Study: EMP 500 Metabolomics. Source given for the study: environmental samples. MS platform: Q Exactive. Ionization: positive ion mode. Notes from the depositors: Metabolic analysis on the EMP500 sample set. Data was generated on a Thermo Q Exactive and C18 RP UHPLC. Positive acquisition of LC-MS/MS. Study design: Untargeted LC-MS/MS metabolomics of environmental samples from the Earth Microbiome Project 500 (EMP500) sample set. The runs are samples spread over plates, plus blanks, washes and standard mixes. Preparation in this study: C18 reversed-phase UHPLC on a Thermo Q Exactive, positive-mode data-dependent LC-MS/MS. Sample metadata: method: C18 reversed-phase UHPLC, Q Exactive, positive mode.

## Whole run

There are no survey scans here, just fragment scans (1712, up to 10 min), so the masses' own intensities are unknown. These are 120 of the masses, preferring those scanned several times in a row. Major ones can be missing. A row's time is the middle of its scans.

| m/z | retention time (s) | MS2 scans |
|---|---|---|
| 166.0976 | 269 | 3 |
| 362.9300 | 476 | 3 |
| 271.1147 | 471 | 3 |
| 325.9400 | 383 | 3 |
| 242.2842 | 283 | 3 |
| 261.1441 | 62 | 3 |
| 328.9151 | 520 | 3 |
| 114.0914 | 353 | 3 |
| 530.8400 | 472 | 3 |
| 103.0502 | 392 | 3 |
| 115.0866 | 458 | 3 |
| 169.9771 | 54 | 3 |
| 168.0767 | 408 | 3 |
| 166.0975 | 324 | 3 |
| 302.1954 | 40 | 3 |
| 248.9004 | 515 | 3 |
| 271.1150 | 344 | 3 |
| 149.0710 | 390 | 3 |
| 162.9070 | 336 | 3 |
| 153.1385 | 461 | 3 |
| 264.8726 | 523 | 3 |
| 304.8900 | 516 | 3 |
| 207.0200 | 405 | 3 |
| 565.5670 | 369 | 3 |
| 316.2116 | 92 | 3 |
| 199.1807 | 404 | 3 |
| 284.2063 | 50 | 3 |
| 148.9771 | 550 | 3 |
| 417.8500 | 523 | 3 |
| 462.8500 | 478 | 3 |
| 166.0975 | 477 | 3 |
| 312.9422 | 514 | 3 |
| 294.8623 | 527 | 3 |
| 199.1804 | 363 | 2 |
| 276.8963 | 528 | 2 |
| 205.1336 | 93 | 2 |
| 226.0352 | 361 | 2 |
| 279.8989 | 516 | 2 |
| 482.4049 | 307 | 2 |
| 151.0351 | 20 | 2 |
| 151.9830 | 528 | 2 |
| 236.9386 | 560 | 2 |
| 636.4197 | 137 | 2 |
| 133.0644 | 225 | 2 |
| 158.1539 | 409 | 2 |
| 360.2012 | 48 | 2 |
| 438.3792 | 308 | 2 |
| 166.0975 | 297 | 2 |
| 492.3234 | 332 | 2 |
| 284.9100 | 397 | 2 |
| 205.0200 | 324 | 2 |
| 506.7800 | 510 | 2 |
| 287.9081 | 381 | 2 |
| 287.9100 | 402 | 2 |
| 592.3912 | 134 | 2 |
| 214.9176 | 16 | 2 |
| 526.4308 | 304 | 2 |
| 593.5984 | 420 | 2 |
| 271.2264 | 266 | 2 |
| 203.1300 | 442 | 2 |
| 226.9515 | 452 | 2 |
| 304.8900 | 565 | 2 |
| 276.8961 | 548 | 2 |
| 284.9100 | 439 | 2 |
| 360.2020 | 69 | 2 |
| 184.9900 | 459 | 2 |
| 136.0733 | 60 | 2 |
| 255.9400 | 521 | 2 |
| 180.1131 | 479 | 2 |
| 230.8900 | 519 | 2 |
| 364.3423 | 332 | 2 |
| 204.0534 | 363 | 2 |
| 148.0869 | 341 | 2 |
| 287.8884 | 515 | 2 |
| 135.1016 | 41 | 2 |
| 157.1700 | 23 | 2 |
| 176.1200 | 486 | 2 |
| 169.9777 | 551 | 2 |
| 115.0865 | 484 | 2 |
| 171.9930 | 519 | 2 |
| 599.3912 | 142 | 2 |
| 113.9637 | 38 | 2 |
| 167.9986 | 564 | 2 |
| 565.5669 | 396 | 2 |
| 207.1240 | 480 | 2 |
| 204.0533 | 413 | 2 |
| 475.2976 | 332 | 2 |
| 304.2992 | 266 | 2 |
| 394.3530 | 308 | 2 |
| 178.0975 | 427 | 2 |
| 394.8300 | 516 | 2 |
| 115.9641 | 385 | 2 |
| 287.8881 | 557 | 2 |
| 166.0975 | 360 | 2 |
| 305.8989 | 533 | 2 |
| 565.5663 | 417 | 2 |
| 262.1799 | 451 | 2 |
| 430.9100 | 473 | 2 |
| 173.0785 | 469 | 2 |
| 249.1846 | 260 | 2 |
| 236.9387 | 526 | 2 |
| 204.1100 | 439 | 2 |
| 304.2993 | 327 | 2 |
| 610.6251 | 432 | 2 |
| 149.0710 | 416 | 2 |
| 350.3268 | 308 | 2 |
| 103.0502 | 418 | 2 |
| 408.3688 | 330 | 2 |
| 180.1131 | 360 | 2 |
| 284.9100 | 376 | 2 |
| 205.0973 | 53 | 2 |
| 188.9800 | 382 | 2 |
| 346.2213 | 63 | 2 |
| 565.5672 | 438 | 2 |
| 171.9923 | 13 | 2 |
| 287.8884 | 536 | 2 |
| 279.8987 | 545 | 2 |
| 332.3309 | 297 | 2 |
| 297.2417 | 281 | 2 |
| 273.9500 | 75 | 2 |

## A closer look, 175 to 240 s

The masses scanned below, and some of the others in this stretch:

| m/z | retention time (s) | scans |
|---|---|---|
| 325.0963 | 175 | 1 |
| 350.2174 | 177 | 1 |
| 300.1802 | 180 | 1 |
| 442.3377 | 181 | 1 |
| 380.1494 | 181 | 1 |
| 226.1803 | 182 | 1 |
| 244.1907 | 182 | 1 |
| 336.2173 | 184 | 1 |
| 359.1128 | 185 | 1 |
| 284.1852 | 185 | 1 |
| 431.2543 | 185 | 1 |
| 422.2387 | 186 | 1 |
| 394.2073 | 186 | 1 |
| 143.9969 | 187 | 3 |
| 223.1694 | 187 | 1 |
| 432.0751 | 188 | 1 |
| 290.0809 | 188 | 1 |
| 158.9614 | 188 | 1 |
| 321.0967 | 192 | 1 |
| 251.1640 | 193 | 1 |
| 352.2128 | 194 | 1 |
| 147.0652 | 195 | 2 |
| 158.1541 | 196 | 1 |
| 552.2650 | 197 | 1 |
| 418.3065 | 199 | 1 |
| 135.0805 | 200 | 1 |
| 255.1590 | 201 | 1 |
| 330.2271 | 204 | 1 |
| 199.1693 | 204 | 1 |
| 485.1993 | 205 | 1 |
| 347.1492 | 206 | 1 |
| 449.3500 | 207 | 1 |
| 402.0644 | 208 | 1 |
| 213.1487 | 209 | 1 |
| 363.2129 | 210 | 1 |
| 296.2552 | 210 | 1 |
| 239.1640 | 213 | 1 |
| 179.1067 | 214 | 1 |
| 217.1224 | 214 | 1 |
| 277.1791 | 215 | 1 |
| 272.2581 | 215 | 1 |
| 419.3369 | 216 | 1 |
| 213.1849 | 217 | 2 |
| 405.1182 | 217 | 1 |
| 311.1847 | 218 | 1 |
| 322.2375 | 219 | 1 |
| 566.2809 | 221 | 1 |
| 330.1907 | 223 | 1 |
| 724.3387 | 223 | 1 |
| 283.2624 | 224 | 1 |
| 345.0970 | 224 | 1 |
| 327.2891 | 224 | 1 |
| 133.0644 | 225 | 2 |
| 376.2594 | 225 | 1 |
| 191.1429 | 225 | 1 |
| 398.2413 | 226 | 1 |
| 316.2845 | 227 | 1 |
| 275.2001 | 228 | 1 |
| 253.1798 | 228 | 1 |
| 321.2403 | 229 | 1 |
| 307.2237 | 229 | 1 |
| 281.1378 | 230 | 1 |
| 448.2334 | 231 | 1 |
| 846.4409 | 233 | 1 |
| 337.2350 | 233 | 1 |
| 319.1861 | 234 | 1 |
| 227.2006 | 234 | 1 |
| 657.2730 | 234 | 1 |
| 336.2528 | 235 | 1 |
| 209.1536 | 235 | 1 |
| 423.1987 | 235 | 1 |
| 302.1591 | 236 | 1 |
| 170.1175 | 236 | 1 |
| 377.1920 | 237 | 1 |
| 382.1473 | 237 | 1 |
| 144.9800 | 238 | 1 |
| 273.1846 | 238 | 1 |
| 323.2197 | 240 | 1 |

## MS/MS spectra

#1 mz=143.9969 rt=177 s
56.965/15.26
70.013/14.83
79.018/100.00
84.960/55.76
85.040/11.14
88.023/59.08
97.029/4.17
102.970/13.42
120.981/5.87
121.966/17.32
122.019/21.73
By mass alone: 79.018 C5H3O+.

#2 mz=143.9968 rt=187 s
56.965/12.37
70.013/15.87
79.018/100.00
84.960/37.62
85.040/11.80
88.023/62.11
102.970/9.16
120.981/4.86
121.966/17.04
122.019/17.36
By mass alone: 79.018 C5H3O+.

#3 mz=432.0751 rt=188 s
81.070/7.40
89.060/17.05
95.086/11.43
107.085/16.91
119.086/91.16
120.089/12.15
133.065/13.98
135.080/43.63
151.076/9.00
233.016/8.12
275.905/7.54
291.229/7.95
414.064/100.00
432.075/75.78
Losses from the precursor: H2O to 414.064. By mass alone: 151.076 C9H11O2+, 119.086 C9H11+, 107.085 C8H11+, 95.086 C7H11+, 89.060 C4H9O2+, 81.070 C6H9+. Tentative formulas, best first: C23H15ClN3O4+ 0.23.

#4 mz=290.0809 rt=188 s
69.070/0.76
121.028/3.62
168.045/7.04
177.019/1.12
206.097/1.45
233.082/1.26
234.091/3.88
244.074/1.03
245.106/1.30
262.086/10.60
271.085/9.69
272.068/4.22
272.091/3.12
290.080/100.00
C18H12NO3+; most likely C18H11NO3 as [M+H]+. No structure assigned. A better scan would help confirm this. (p = 0.85).
Structure candidates for C18H11NO3 [M+H]+, most likely first: O=C1C(=O)c2c([nH]c3ccccc23)C1=Cc1ccc(O)cc1 (0.18) | 6-hydroxy-4-(1H-indol-3-yl)naphthalene-1,2-dione, O=C1C=C(c2c[nH]c3ccccc23)c2cc(O)ccc2C1=O (0.03) | none of these (0.79)
Annotated peaks: 121.028: C7H5O2+ | 168.045: C11H6NO+ | 206.097: C15H12N+ | 234.091: C16H12NO+ | 262.086: C17H12NO2+ | 290.080: C18H12NO3+ precursor

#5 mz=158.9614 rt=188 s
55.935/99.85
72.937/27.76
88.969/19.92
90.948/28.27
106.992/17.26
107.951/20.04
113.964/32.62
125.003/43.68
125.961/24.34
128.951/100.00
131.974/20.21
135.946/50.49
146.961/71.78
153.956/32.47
Likely salt cluster ion. (p = 0.80)

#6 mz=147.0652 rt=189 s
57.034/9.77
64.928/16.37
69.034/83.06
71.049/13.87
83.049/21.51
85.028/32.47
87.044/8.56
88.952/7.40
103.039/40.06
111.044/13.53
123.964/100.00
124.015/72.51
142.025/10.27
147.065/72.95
Ion formula C6H11O4+; adduct and structure open. (p = 1.00).
Structure candidates, most likely first: Isosorbide, OC1COC2C(O)COC12 as [M+H]+ (0.21) | 1,5-anhydro-glucitol, OCC1OCC(O)C(O)C1O as [M+H-H2O]+ (0.08) | Arabino-2-deoxyhexose, OCC1OC(O)CC(O)C1O as [M+H-H2O]+ (0.07) | 2-[(1R)-1,2-dihydroxyethyl]oxolane-3,4-diol, OCC(O)C1OCC(O)C1O as [M+H-H2O]+ (0.05) | 5-[(1R)-1,2-dihydroxyethyl]oxolane-2,4-diol, OCC(O)C1OC(O)CC1O as [M+H-H2O]+ (0.03) | none of these (0.56)
Annotated peaks: 57.034: C3H5O+ | 69.034: C4H5O+ | 71.049: C4H7O+ | 83.049: C5H7O+ | 85.028: C4H5O2+ | 87.044: C4H7O2+ | 103.039: C4H7O3+ | 111.044: C6H7O2+ | 147.065: C6H11O4+ precursor

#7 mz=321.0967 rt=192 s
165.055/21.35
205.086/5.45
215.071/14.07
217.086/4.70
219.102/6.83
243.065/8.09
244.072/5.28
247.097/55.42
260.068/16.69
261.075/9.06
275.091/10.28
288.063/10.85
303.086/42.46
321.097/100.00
C16H17O7+; most likely C16H16O7 as [M+H]+. No structure assigned. (p = 0.92).
Annotated peaks: 165.055: C9H9O3+ | 205.086: C12H13O3+ | 215.071: C13H11O3+ | 217.086: C13H13O3+ | 219.102: C13H15O3+ | 243.065: C14H11O4+ | 247.097: C14H15O4+ | 260.068: C14H12O5+• | 261.075: C14H13O5+ | 275.091: C15H15O5+ | 288.063: C15H12O6+• | 303.086: C16H15O6+ | 321.097: C16H17O7+ precursor

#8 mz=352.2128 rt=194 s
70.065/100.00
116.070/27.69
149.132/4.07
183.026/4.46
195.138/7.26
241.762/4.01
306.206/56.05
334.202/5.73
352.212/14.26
C19H30NO5+; most likely C19H29NO5 as [M+H]+. No structure assigned. (p = 0.94). Likely class: Carboxylic acids and derivatives.
Annotated peaks: 70.065: C4H8N+ | 116.070: C5H10NO2+ | 149.132: C11H17+ | 195.138: C12H19O2+ | 306.206: C18H28NO3+ | 334.202: C19H28NO4+ | 352.212: C19H30NO5+ precursor

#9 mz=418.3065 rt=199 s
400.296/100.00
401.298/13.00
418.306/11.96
Ion formula C24H40N3O3+; adduct and structure open. (p = 0.92).
Structure candidates for C24H39N3O3 [M+H]+, most likely first: CCC(C)C=CCCC1(C)CC2CCC3C(C(=O)[O-])C4(CCCC(C)O4)NC(=[N+]23)N1 (0.28) | none of these (0.72)
Annotated peaks: 400.296: C24H38N3O2+ | 418.306: C24H40N3O3+ precursor

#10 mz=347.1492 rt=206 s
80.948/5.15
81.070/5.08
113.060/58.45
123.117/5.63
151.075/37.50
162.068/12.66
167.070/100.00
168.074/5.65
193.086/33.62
[M+H]+ of C19H22O6; best candidate, uncertain: Catechin Tetramethylether, COc1cc(OC)c2c(c1)OC(c1ccc(OC)c(OC)c1)C(O)C2. (p = 0.55). Likely class: Flavonoids.
Structure candidates for C19H22O6 [M+H]+, most likely first: Catechin Tetramethylether, COc1cc(OC)c2c(c1)OC(c1ccc(OC)c(OC)c1)C(O)C2 (0.55) | none of these (0.45)
Annotated peaks: 81.070: C6H9+ | 113.060: C6H9O2+ | 123.117: C9H15+ | 151.075: C9H11O2+ | 162.068: C10H10O2+• | 167.070: C9H11O3+ | 193.086: C11H13O3+

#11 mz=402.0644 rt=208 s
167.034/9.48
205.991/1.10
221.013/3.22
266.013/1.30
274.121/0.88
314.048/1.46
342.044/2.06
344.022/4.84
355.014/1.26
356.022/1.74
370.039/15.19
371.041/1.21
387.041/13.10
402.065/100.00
Losses from the precursor: CH4O to 370.039, C2H6O to 356.022, C2H4O2 to 342.044. Tentative formulas, best first: C19H16NO7S+ 0.55. Assuming C19H16NO7S+: fragments: 370.039 C18H12NO6S+, 356.022 C17H10NO6S+, 344.022 C16H10NO6S+, 342.044 C17H12NO5S+, 314.048 C16H12NO4S+, 266.013 C11H8NO5S+, 167.034 C8H7O4+.

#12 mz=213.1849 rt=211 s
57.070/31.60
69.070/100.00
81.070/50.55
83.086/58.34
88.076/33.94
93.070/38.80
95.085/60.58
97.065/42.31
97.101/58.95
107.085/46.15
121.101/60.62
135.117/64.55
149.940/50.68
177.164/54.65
Ion formula C13H25O2+; adduct and structure open. (p = 1.00).
Structure candidates, most likely first: 13-Hydroxytridecanoic acid, O=C(O)CCCCCCCCCCCCO as [M+H-H2O]+ (0.04) | delta-Tridecalactone, CCCCCCCCC1CCCC(=O)O1 as [M+H]+ (0.04) | 8-hydroxytridecanoic acid, CCCCCC(O)CCCCCCC(=O)O as [M+H-H2O]+ (0.03) | none of these (0.89)
Annotated peaks: 57.070: C4H9+ | 69.070: C5H9+ | 81.070: C6H9+ | 83.086: C6H11+ | 93.070: C7H9+ | 95.085: C7H11+ | 97.065: C6H9O+ | 97.101: C7H13+ | 107.085: C8H11+ | 135.117: C10H15+ | 177.164: C13H21+

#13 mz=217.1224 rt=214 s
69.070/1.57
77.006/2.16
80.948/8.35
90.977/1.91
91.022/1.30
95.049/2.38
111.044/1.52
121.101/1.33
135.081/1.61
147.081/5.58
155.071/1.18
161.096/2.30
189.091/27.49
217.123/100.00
Ion formula C14H17O2+; adduct and structure open. (p = 0.92).
Annotated peaks: 69.070: C5H9+ | 95.049: C6H7O+ | 111.044: C6H7O2+ | 121.101: C9H13+ | 135.081: C9H11O+ | 147.081: C10H11O+ | 161.096: C11H13O+ | 189.091: C12H13O2+ | 217.123: C14H17O2+ precursor

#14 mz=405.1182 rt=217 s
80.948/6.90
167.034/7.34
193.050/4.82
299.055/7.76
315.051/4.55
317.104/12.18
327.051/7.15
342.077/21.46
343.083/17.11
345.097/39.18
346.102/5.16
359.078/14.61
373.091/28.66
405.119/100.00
Ion formula probably C20H21O9+. (p = 0.79).
Annotated peaks: 167.034: C8H7O4+ | 193.050: C10H9O4+ | 299.055: C16H11O6+ | 315.051: C16H11O7+ | 317.104: C17H17O6+ | 327.051: C17H11O7+ | 343.083: C18H15O7+ | 345.097: C18H17O7+ | 359.078: C18H15O8+ | 373.091: C19H17O8+ | 405.119: C20H21O9+ precursor

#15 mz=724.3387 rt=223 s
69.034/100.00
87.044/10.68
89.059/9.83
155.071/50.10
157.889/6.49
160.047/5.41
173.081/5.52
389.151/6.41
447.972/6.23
C32H54NO17+; most likely C32H50O17 as [M+NH4]+. No structure assigned. (p = 0.94). Likely class: Carboxylic acids and derivatives.
Structure candidates for C32H50O17 [M+NH4]+, most likely first: CC(O)CC(=O)OC(C)CC(=O)OC(C)CC(=O)OC(C)CC(=O)OC(C)CC(=O)OC(C)CC(=O)OC(C)CC(=O)OC(C)CC(=O)O (in silico) (0.23) | none of these (0.77)
Annotated peaks: 69.034: C4H5O+ | 87.044: C4H7O2+ | 89.059: C4H9O2+ | 155.071: C8H11O3+ | 173.081: C8H13O4+

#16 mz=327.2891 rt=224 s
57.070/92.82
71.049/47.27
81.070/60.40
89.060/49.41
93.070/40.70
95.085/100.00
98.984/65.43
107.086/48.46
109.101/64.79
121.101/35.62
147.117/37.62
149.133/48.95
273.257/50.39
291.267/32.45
C20H39O3+; most likely C20H38O3 as [M+H]+. No structure assigned. (p = 0.82).
Annotated peaks: 57.070: C4H9+ | 71.049: C4H7O+ | 81.070: C6H9+ | 93.070: C7H9+ | 95.085: C7H11+ | 107.086: C8H11+ | 109.101: C8H13+ | 121.101: C9H13+ | 147.117: C11H15+ | 149.133: C11H17+ | 273.257: C20H33+ | 291.267: C20H35O+

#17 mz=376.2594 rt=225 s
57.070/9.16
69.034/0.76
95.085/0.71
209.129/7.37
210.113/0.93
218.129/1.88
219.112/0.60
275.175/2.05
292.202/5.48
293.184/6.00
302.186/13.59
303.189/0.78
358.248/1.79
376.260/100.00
Ion formula C21H34N3O3+; adduct and structure open. (p = 0.93). Likely class: Benzene and substituted derivatives.
Annotated peaks: 57.070: C4H9+ | 69.034: C4H5O+ | 95.085: C7H11+ | 209.129: C11H17N2O2+ | 210.113: C11H16NO3+ | 218.129: C12H16N3O+ | 219.112: C12H15N2O2+ | 275.175: C16H23N2O2+ | 292.202: C16H26N3O2+ | 293.184: C16H25N2O3+ | 302.186: C17H24N3O2+ | 358.248: C21H32N3O2+ | 376.260: C21H34N3O3+ precursor

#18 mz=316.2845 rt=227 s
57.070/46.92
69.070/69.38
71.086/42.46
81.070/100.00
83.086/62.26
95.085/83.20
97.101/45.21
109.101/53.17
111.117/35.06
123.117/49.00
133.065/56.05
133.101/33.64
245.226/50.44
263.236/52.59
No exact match. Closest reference: Neodihydroprotolichesterinic acid, CC1C(=O)OC(CCCCCCCCCC(C)(C)C)C1C(=O)O ([M+NH4]+ 344.2795), shifted by -27.9949 (-CO). So [M+NH4]+ of C18H34O3. Treat the relationship as a lead only.
Annotated peaks: 57.070: C4H9+ | 69.070: C5H9+ | 71.086: C5H11+ | 81.070: C6H9+ | 83.086: C6H11+ | 95.085: C7H11+ | 97.101: C7H13+ | 109.101: C8H13+ | 111.117: C8H15+ | 123.117: C9H15+ | 133.101: C10H13+ | 245.226: C18H29+ | 263.236: C18H31O+

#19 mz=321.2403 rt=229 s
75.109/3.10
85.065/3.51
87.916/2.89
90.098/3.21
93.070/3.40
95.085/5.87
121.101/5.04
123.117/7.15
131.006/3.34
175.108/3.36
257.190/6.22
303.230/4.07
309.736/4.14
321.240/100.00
Comes out with scan 18, and the two masses fit one molecule, C18H34O3, as [M+NH4]+ there and [M+Na]+ here. From this scan alone: Ion formula probably C20H33O3+. A better scan would help confirm this. (p = 0.81).
Annotated peaks: 85.065: C5H9O+ | 93.070: C7H9+ | 95.085: C7H11+ | 121.101: C9H13+ | 123.117: C9H15+ | 257.190: C18H25O+ | 303.230: C20H31O2+ | 321.240: C20H33O3+ precursor

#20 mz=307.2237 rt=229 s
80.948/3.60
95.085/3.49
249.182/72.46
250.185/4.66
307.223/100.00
Ion formula probably C17H32NaO3+. (p = 0.58).
Annotated peaks: 95.085: C7H11+ | 249.182: C14H26NaO2+ | 307.223: C17H32NaO3+ precursor

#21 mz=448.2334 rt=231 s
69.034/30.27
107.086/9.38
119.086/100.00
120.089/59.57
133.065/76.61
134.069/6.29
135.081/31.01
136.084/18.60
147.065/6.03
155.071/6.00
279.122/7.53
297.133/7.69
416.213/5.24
C24H34NO7+; most likely C24H30O7 as [M+NH4]+. No structure assigned. (p = 0.75).
Annotated peaks: 69.034: C4H5O+ | 107.086: C8H11+ | 119.086: C9H11+ | 133.065: C9H9O+ | 135.081: C9H11O+ | 147.065: C6H11O4+ | 155.071: C8H11O3+ | 279.122: C15H19O5+ | 297.133: C15H21O6+

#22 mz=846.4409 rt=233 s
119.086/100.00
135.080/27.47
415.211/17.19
Ion formula probably C48H64NO12+. Another ion of the same compound would help confirm this. (p = 0.67).
Annotated peaks: 119.086: C9H11+ | 135.080: C9H11O+ | 415.211: C24H31O6+

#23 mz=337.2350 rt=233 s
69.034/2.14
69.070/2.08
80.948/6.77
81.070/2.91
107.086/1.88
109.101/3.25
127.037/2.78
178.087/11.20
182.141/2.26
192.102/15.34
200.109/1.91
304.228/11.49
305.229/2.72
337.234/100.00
By mass alone: 109.101 C8H13+, 107.086 C8H11+, 81.070 C6H9+, 69.070 C5H9+, 69.034 C4H5O+.

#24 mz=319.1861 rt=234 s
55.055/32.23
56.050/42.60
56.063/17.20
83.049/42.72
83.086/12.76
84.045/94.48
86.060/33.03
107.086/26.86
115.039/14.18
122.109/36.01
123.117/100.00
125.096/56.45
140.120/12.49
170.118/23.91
Tentative formulas, best first: C14H27N2O6+ 0.89. The first would be C14H26N2O6 as [M+H]+. Assuming C14H27N2O6+: fragments: 170.118 C9H16NO2+, 125.096 C8H13O+, 123.117 C9H15+, 115.039 C5H7O3+, 107.086 C8H11+, 86.060 C4H8NO+, 84.045 C4H6NO+, 83.086 C6H11+, 83.049 C5H7O+, 56.050 C3H6N+, 55.055 C4H7+.

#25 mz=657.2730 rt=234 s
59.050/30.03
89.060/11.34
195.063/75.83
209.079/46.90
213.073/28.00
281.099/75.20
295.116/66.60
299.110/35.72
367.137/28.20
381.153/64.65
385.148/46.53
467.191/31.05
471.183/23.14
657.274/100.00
C29H46NaO15+; most likely C29H46O15 as [M+Na]+. No structure assigned. (p = 0.98).
Structure candidates for C29H46O15 [M+Na]+, most likely first: COC(=O)CC(C)OC(=O)CC(C)OC(=O)CC(C)OC(=O)CC(C)OC(=O)CC(C)OC(=O)CC(C)OC(=O)CC(C)O (in silico) (0.18) | none of these (0.82)
Annotated peaks: 59.050: C3H7O+ | 89.060: C4H9O2+ | 195.063: C8H12NaO4+ | 209.079: C9H14NaO4+ | 213.073: C8H14NaO5+ | 281.099: C12H18NaO6+ | 299.110: C12H20NaO7+ | 471.183: C20H32NaO11+ | 657.274: C29H46NaO15+ precursor

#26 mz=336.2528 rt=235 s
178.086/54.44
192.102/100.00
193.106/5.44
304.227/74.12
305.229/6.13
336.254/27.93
C20H34NO3+; most likely C20H33NO3 as [M+H]+. No structure assigned. (p = 0.73).
Structure candidates for C20H33NO3 [M+H]+, most likely first: 2-[(E)-N-hydroxy-C-tridecylcarbonimidoyl]benzene-1,4-diol, CCCCCCCCCCCCCC(=NO)c1cc(O)ccc1O (0.10) | none of these (0.90)
Annotated peaks: 178.086: C10H12NO2+ | 192.102: C11H14NO2+ | 304.227: C19H30NO2+ | 336.254: C20H34NO3+ precursor

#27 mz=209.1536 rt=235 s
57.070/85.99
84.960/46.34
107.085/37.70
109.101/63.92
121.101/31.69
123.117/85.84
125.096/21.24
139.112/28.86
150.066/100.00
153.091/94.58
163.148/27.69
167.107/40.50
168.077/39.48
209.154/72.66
Ion formula C13H21O2+; adduct and structure open. (p = 0.99).
Annotated peaks: 57.070: C4H9+ | 107.085: C8H11+ | 109.101: C8H13+ | 121.101: C9H13+ | 123.117: C9H15+ | 125.096: C8H13O+ | 139.112: C9H15O+ | 153.091: C9H13O2+ | 163.148: C12H19+ | 167.107: C10H15O2+ | 209.154: C13H21O2+ precursor

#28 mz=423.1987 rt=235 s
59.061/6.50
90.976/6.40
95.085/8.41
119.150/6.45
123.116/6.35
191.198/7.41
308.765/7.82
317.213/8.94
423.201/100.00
Ion formula C20H32NaO8+; adduct and structure open. Another ion of the same compound would help confirm this.

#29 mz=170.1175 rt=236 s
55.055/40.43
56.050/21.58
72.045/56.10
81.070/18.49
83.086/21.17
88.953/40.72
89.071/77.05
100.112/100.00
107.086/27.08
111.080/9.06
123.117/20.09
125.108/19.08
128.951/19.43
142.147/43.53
C9H16NO2+; most likely C9H15NO2 as [M+H]+. No structure assigned. (p = 0.82).
Annotated peaks: 55.055: C4H7+ | 56.050: C3H6N+ | 72.045: C3H6NO+ | 81.070: C6H9+ | 83.086: C6H11+ | 100.112: C6H14N+ | 107.086: C8H11+ | 111.080: C7H11O+

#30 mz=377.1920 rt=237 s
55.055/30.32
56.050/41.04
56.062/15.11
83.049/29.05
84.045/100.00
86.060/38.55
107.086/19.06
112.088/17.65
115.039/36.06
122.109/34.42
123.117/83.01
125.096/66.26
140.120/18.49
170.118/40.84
Ion formula probably C19H30NaO6+. A better scan would help confirm this. (p = 0.77).
Annotated peaks: 55.055: C4H7+ | 83.049: C5H7O+ | 107.086: C8H11+ | 115.039: C5H7O3+ | 123.117: C9H15+ | 125.096: C8H13O+

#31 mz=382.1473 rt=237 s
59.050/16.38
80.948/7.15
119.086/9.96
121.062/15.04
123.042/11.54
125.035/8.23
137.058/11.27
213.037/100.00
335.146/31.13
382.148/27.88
Ion formula probably C16H25NNaO8+. (p = 0.64).
Annotated peaks: 59.050: C3H7O+ | 119.086: C9H11+ | 121.062: C6H10NaO+ | 123.042: C5H8NaO2+ | 137.058: C6H10NaO2+ | 213.037: C7H10NaO6+ | 382.148: C16H25NNaO8+ precursor

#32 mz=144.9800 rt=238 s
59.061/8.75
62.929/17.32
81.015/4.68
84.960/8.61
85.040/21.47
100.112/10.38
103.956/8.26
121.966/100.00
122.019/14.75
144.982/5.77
Not annotated.

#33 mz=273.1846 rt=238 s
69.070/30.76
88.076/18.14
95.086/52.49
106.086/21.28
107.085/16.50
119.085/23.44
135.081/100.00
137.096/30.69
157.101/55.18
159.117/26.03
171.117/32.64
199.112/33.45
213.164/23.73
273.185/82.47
Ion formula probably C18H25O2+. (p = 0.79).
Structure candidates for C18H24O2 [M+H]+, most likely first: C=CC=CC=C(C)C=CC1=C(C)C(=O)C(O)CC1(C)C (0.13) | 4-oxo-beta-apo-13-carotenone, CC(=O)C=CC=C(C)C=CC1=C(C)C(=O)CCC1(C)C (0.07) | CC12CCC(O)CC1=CCC1C3=C(CC(=O)CC3)CC12 (0.06) | none of these (0.74)
Annotated peaks: 69.070: C5H9+ | 95.086: C7H11+ | 107.085: C8H11+ | 119.085: C9H11+ | 135.081: C9H11O+ | 137.096: C9H13O+ | 157.101: C12H13+ | 159.117: C12H15+ | 171.117: C13H15+ | 199.112: C14H15O+ | 213.164: C16H21+ | 273.185: C18H25O2+ precursor

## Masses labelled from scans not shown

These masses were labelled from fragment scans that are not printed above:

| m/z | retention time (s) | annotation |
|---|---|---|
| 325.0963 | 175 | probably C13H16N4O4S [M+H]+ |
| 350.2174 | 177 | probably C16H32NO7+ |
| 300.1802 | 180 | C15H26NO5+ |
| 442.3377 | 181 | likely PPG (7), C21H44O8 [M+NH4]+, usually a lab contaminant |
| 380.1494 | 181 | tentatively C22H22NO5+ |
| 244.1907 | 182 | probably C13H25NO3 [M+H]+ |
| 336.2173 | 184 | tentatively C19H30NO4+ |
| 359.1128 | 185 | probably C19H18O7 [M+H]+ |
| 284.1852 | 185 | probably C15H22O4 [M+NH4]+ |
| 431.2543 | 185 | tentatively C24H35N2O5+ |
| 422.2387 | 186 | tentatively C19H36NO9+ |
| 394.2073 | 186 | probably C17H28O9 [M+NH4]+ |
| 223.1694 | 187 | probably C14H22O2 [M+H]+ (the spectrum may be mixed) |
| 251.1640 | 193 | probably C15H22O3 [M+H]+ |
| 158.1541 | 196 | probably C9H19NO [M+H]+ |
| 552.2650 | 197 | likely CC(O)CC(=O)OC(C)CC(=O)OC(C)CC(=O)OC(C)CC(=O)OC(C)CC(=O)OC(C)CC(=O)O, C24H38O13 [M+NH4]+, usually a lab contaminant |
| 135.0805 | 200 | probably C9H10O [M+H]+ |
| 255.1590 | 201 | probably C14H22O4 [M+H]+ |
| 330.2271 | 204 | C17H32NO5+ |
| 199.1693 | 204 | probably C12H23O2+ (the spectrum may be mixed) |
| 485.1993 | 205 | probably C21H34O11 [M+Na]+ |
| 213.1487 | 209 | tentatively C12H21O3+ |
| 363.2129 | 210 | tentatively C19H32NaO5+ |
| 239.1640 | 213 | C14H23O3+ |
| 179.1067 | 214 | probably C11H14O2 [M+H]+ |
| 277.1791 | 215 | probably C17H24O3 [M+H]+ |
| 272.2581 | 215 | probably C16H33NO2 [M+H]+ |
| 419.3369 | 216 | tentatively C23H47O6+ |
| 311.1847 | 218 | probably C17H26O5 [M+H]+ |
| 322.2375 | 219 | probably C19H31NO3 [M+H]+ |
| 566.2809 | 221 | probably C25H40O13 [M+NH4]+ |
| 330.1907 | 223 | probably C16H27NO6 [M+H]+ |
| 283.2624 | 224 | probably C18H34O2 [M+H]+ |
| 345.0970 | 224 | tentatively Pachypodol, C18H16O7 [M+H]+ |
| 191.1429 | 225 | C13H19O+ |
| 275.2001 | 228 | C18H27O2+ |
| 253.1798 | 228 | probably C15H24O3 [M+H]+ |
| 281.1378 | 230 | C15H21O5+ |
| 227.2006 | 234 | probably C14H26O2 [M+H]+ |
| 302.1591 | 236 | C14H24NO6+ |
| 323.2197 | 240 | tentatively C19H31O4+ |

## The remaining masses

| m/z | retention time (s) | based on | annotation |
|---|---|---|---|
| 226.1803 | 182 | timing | probably [M+H-H2O]+ of the molecule that gives 244.1907 (C13H25NO3) |
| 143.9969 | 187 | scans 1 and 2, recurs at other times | not assigned (perhaps background, or a peak's tail) |
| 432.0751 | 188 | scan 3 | not assigned |
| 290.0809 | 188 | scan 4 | probably C18H11NO3 [M+H]+ |
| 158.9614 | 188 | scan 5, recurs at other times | probably a salt cluster ion (perhaps background, or a peak's tail) |
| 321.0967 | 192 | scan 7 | probably C16H16O7 [M+H]+ |
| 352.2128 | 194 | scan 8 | probably C19H29NO5 [M+H]+ |
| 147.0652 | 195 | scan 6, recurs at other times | C6H11O4+ (perhaps background, or a peak's tail) |
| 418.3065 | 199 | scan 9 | C24H40N3O3+ |
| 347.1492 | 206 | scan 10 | tentatively Catechin Tetramethylether, C19H22O6 [M+H]+ |
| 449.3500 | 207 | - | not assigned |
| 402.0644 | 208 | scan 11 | not assigned |
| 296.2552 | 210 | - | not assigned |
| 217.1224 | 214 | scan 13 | C14H17O2+ |
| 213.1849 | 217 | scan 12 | C13H25O2+ |
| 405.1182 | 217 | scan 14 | tentatively C20H21O9+ |
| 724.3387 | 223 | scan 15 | probably C32H50O17 [M+NH4]+ |
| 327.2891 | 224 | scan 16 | probably C20H38O3 [M+H]+ |
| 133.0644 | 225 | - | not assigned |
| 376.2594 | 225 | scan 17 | C21H34N3O3+ |
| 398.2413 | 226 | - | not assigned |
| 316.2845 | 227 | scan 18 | probably C18H34O3 [M+NH4]+ |
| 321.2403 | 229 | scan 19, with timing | tentatively C20H33O3+, though it may just be [M+Na]+ of the molecule that gives 316.2845 (C18H34O3) |
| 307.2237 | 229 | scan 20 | tentatively C17H32NaO3+ |
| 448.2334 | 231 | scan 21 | probably C24H30O7 [M+NH4]+ |
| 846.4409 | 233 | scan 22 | tentatively C48H64NO12+ |
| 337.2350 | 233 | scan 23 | not assigned |
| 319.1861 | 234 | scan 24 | not assigned |
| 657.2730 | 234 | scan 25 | probably C29H46O15 [M+Na]+ |
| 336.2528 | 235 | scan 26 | probably C20H33NO3 [M+H]+ |
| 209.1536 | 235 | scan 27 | C13H21O2+ |
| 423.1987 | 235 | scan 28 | probably C20H32NaO8+ |
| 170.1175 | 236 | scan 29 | probably C9H15NO2 [M+H]+ |
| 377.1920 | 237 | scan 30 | tentatively C19H30NaO6+ |
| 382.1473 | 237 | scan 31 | tentatively C16H25NNaO8+ |
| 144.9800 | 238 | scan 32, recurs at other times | not assigned (perhaps background, or a peak's tail) |
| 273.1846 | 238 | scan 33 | tentatively C18H25O2+ |

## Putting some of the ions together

- At 182 s, 2 masses probably come from one molecule, C13H25NO3: 244.1907 [M+H]+ and 226.1803 [M+H-H2O]+.